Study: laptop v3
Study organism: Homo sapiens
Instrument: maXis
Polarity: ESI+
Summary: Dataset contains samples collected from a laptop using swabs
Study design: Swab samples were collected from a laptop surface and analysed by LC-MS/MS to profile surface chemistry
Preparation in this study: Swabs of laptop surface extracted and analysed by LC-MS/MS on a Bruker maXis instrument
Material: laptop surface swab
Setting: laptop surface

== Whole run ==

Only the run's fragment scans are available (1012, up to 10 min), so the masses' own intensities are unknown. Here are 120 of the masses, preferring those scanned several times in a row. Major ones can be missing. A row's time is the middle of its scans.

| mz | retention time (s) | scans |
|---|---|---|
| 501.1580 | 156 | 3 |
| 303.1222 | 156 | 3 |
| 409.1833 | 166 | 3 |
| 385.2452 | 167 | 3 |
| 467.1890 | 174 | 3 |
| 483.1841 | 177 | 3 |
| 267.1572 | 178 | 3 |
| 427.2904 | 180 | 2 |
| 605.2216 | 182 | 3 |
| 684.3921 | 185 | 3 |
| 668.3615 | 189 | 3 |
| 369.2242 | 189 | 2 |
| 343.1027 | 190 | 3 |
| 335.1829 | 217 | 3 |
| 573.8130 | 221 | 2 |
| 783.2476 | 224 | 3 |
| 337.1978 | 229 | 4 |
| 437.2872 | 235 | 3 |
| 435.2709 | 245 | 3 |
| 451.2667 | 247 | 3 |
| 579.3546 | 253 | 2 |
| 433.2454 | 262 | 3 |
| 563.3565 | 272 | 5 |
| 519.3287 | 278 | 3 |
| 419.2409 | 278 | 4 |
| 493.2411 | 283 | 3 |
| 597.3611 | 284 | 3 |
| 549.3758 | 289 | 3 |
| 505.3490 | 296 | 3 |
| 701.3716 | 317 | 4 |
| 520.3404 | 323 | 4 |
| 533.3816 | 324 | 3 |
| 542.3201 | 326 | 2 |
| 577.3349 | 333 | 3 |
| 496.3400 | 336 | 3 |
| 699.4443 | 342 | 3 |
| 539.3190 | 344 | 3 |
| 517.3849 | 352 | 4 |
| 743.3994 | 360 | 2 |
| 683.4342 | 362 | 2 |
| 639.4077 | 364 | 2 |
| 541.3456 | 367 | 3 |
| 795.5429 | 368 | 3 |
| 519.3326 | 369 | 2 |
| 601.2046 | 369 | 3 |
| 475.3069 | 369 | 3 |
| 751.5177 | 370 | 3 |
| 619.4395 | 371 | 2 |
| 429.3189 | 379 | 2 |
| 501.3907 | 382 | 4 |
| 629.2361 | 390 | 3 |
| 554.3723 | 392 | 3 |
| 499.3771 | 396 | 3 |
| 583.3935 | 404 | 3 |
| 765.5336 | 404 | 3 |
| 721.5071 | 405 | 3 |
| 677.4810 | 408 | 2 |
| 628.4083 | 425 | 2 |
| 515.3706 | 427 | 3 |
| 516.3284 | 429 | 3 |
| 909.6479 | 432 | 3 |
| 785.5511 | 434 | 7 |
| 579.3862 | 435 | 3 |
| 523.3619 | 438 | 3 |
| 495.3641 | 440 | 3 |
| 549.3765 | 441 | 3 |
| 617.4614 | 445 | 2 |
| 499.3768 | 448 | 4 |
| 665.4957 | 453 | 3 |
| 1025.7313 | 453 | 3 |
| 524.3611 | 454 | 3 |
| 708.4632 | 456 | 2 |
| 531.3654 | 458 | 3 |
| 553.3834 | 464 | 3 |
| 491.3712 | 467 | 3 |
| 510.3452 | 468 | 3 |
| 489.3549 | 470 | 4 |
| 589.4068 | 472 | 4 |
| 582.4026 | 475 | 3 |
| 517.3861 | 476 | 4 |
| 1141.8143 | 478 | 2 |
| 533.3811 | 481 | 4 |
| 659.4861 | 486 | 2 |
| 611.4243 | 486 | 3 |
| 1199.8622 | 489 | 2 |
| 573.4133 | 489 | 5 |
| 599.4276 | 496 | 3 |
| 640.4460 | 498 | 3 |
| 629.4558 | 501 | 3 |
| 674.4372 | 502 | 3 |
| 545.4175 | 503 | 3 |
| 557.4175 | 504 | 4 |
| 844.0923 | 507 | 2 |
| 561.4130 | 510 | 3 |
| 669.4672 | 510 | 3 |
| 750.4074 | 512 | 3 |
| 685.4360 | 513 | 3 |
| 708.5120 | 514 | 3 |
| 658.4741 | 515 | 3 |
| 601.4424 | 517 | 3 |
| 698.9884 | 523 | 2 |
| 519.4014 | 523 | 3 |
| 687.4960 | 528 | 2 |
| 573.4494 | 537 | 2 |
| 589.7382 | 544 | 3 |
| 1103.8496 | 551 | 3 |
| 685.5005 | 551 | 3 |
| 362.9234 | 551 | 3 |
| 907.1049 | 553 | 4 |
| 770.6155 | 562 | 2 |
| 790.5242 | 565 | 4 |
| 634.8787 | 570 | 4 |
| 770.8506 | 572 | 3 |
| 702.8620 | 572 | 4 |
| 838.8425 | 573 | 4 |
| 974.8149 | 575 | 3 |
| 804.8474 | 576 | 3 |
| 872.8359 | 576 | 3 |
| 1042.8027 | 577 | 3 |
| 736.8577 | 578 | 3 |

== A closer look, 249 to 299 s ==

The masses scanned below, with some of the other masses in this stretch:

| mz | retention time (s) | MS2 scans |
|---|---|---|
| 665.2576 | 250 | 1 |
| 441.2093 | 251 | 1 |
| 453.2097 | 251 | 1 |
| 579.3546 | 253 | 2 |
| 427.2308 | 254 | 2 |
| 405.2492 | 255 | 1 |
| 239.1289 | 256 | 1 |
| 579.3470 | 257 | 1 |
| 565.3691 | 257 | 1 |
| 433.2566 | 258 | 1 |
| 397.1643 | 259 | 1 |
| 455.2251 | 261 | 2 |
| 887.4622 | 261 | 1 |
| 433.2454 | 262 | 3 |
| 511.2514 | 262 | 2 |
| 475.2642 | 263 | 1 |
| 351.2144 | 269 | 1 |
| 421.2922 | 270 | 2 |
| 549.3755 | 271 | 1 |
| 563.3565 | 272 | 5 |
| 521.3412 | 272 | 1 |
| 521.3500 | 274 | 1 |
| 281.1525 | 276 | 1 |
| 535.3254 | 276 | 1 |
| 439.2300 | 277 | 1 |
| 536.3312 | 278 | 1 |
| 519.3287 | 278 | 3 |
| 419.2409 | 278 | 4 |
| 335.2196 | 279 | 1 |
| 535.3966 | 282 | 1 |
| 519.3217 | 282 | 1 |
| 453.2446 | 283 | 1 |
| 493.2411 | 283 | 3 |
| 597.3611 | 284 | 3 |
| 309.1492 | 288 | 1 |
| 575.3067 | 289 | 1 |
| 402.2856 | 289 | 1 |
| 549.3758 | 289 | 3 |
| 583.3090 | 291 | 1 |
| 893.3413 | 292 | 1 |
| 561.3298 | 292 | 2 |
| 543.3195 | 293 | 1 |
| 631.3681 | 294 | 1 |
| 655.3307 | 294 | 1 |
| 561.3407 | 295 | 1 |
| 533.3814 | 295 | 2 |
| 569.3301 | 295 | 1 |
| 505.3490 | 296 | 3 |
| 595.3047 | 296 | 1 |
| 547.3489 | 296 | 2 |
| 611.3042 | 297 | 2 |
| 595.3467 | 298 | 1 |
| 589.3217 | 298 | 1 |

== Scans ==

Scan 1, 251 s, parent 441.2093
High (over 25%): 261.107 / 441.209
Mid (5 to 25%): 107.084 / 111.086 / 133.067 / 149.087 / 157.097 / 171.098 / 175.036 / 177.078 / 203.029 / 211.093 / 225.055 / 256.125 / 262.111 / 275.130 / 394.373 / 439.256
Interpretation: Ion formula probably C20H34NaO9+. Another ion of the same compound would help confirm this.

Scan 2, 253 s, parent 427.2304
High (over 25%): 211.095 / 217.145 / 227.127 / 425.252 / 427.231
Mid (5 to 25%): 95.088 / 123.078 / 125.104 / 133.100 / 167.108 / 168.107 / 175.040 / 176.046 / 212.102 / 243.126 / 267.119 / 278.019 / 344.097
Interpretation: Ion formula probably C20H36NaO8+. Another ion of the same compound would help confirm this.

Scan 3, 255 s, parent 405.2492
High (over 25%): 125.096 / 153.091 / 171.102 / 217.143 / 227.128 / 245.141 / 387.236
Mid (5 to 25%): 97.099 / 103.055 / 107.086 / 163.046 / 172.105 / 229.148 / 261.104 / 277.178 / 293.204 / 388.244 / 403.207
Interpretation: Ion formula probably C20H37O8+. A better scan would help confirm this.

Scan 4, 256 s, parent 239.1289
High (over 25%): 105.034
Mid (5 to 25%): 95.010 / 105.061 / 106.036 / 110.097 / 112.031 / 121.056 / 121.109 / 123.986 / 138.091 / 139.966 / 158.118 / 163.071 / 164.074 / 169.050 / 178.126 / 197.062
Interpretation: Likely formula C13H18O4 ([M+H]+, ion C13H19O4+). Estimated probability 0.92. Class: Benzene and substituted derivatives. A better scan would help confirm this.
Annotated peaks:
- 169.050 C8H9O4+ loss of C5H10
- 105.034 C7H5O+ loss of C6H14O3
Candidates for C13H18O4 [M+H]+, with the chance of each:
- 1-(2-hydroxypropoxy)propan-2-yl benzoate, CC(O)COCC(C)OC(=O)c1ccccc1: 0.11
- 3-(3-hydroxypropoxy)propyl benzoate, O=C(OCCCOCCCO)c1ccccc1: 0.08
- 2-(2-hydroxypropoxy)propyl benzoate, CC(O)COC(C)COC(=O)c1ccccc1: 0.07
- 1-(1-hydroxypropan-2-yloxy)propan-2-yl benzoate, CC(CO)OCC(C)OC(=O)c1ccccc1: 0.05
- 2-(1-hydroxypropan-2-yloxy)propyl benzoate, CC(CO)OC(C)COC(=O)c1ccccc1: 0.04
- something else: 0.65

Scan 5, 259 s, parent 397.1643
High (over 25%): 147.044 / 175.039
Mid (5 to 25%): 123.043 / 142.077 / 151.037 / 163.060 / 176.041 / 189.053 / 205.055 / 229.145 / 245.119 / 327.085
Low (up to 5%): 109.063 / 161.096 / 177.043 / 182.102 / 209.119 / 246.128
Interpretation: Ion formula probably C23H25O6+. Estimated probability 0.60.
Annotated peaks:
- 327.085 C18H15O6+ loss of C5H10
- 245.119 C15H17O3+ loss of C8H8O3
- 175.039 C10H7O3+
- 163.060 C6H11O5+
- 161.096 C11H13O+
- 147.044 C9H7O2+
- 123.043 C7H7O2+

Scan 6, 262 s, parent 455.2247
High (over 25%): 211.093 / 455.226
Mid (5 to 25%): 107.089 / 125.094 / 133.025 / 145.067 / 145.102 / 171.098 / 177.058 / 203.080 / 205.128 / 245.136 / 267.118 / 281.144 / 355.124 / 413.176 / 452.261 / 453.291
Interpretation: Ion formula probably C21H36NaO9+. A better scan would help confirm this.

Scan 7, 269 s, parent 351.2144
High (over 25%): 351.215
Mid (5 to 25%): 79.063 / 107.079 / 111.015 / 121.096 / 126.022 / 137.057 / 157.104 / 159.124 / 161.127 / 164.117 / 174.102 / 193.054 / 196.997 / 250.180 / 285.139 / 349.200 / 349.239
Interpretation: Ion formula probably C20H31O5+. A better scan would help confirm this.

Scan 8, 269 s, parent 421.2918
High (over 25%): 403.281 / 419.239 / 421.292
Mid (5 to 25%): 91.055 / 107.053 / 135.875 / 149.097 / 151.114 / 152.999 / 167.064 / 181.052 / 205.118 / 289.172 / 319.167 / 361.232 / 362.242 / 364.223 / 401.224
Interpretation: Precursor loses H2O to 403.281.

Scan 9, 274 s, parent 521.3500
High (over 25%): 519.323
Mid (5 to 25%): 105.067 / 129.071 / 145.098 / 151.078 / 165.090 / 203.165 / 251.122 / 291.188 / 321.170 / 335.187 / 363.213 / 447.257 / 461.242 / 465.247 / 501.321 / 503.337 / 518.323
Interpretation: Precursor loses H2O to 503.337. By mass alone: 129.071 C10H9+.

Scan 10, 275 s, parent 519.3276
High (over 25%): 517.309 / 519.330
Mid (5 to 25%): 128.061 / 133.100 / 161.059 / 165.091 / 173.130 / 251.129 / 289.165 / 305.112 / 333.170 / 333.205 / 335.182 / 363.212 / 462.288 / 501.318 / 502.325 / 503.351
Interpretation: Ion formula probably C28H48NaO7+. A better scan would help confirm this.

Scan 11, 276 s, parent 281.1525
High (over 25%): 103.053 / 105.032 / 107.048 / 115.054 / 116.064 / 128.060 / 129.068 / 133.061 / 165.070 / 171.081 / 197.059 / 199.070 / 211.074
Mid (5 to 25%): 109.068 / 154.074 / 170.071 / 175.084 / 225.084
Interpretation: Ion formula C19H21O2+; adduct and structure open. A better scan would help confirm this. Some main peaks are unassigned, so the spectrum may be mixed.

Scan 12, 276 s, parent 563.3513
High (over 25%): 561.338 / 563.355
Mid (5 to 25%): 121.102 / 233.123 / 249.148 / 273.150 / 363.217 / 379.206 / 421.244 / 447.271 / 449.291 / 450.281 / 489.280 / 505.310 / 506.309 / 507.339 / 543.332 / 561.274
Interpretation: By mass alone: 121.102 C9H13+.

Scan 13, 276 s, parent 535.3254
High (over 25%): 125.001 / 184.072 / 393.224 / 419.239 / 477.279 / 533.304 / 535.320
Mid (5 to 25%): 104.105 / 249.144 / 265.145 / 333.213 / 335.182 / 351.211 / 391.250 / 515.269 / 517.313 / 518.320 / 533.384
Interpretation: Precursor loses H2O to 517.313.

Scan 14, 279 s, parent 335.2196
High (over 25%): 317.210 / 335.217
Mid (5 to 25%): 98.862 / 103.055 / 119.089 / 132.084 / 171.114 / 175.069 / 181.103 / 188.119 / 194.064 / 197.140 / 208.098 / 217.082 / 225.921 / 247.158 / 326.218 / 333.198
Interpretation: Ion formula probably C18H32NaO4+. A better scan would help confirm this.

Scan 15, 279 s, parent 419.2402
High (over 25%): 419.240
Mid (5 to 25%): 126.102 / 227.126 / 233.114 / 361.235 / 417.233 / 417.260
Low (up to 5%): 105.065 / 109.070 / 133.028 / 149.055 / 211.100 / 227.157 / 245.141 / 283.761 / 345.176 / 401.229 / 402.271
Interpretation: Precursor loses H2O to 401.229. By mass alone: 105.065 C3H9N2O2+.

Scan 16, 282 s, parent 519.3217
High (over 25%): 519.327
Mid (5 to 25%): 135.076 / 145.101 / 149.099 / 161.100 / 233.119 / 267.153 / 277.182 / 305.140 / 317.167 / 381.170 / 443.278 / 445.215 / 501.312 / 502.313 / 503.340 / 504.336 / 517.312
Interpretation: Precursor loses H2O to 501.312. By mass alone: 145.101 C11H13+.

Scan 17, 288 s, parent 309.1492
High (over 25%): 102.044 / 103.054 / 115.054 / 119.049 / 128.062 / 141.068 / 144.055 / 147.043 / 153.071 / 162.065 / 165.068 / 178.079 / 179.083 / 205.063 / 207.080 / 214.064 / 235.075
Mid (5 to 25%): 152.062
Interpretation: Ion formula probably C20H21O3+. A better scan would help confirm this.

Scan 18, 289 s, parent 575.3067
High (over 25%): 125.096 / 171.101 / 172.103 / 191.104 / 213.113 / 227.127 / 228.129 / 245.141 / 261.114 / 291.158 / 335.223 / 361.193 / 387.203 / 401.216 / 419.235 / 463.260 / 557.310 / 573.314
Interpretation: Ion formula probably C28H47O12+. A better scan would help confirm this.

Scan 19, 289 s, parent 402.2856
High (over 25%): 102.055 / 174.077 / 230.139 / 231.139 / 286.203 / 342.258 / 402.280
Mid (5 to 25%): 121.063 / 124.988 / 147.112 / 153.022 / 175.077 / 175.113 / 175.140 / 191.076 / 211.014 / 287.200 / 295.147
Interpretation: Ion formula probably C21H40NO6+. A better scan would help confirm this.

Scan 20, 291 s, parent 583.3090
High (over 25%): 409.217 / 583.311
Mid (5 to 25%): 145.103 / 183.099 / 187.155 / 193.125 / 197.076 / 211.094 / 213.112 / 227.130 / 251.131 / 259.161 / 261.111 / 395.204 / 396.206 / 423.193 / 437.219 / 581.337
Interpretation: Ion formula probably C28H48NaO11+. Another ion of the same compound would help confirm this.

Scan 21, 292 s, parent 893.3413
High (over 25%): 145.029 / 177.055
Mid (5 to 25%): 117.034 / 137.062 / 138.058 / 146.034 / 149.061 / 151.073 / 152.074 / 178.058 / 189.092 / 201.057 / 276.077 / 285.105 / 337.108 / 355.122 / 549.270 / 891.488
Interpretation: Likely formula C50H52O15 ([M+H]+, ion C50H53O15+). A better scan would help confirm this. Estimated probability 0.75.
Annotated peaks:
- 549.270 C29H41O10+
- 355.122 C13H23O11+
- 337.108 C20H17O5+
- 189.092 C12H13O2+
- 177.055 C10H9O3+
- 145.029 C9H5O2+
- 117.034 C8H5O+

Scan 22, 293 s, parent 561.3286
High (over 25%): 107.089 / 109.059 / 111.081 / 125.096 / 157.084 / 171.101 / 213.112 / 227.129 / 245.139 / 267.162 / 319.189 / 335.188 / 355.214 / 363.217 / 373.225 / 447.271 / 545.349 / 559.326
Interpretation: Ion formula probably C28H49O11+. A better scan would help confirm this.

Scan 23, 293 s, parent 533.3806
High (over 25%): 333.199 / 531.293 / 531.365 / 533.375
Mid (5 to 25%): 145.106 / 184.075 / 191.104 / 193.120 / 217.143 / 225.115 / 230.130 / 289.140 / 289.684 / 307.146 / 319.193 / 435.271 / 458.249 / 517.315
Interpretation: No annotation.

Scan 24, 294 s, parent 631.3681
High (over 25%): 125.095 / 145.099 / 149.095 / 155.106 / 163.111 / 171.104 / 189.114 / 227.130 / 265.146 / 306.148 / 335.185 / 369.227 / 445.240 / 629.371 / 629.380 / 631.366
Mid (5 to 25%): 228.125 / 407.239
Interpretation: Unassigned.

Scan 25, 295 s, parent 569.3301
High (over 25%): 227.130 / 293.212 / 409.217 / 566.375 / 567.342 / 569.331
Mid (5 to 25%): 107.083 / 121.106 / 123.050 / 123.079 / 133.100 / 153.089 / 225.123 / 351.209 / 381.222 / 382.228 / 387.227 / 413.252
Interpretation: Ion formula probably C28H50NaO10+. The call may need more than this one scan.

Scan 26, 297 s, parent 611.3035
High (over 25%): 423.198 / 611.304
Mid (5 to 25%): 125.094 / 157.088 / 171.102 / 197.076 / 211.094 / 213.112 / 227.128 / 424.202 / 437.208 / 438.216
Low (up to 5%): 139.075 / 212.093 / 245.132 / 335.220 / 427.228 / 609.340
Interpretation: Ion formula probably C29H48NaO12+.
Annotated peaks:
- 611.304 C29H48NaO12+ precursor
- 427.228 C20H36NaO8+ loss of C9H12O4
- 227.128 C12H19O4+
- 213.112 C11H17O4+
- 211.094 C9H16NaO4+
- 171.102 C9H15O3+
- 139.075 C8H11O2+
- 125.094 C6H14NaO+

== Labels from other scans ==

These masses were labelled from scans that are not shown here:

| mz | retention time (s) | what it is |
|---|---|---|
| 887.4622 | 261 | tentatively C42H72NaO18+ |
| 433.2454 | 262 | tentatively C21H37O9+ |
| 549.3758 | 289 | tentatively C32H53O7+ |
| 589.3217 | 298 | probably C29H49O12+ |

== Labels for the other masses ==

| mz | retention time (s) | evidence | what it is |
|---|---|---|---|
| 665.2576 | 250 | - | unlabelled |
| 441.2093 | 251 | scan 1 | tentatively C20H34NaO9+ |
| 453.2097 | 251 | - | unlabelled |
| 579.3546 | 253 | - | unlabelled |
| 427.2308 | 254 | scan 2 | tentatively C20H36NaO8+ |
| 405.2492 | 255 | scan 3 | tentatively C20H37O8+ |
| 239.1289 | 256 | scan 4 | probably C13H18O4 [M+H]+ |
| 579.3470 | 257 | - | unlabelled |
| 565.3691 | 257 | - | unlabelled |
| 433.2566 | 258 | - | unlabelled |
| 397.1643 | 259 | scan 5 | tentatively C23H25O6+ |
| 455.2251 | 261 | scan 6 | tentatively C21H36NaO9+ |
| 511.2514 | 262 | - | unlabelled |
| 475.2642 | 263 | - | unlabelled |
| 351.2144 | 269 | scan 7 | tentatively C20H31O5+ |
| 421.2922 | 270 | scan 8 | unlabelled |
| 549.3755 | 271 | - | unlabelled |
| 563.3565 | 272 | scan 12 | unlabelled |
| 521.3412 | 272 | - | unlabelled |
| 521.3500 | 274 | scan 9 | unlabelled |
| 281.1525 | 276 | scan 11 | probably C19H21O2+ (the spectrum may be mixed) |
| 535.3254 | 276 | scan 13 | unlabelled |
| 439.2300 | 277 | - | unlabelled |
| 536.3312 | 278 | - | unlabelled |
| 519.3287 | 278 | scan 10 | tentatively C28H48NaO7+ |
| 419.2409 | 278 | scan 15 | unlabelled |
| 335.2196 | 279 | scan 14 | tentatively C18H32NaO4+ |
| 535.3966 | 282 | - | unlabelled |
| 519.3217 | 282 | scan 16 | unlabelled |
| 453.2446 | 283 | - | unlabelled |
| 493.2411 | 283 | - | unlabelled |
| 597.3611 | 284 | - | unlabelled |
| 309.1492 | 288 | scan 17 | tentatively C20H21O3+ |
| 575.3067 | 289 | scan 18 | tentatively C28H47O12+ |
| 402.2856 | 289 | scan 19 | tentatively C21H40NO6+ |
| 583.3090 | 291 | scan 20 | tentatively C28H48NaO11+ |
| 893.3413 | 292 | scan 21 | probably C50H52O15 [M+H]+ |
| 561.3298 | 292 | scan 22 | tentatively C28H49O11+ |
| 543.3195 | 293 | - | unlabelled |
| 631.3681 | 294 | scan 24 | unlabelled |
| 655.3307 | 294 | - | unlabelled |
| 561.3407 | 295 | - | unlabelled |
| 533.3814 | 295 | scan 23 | unlabelled |
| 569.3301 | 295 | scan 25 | tentatively C28H50NaO10+ |
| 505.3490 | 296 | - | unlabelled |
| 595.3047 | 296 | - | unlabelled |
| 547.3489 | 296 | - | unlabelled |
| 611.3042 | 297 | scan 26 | tentatively C29H48NaO12+ |
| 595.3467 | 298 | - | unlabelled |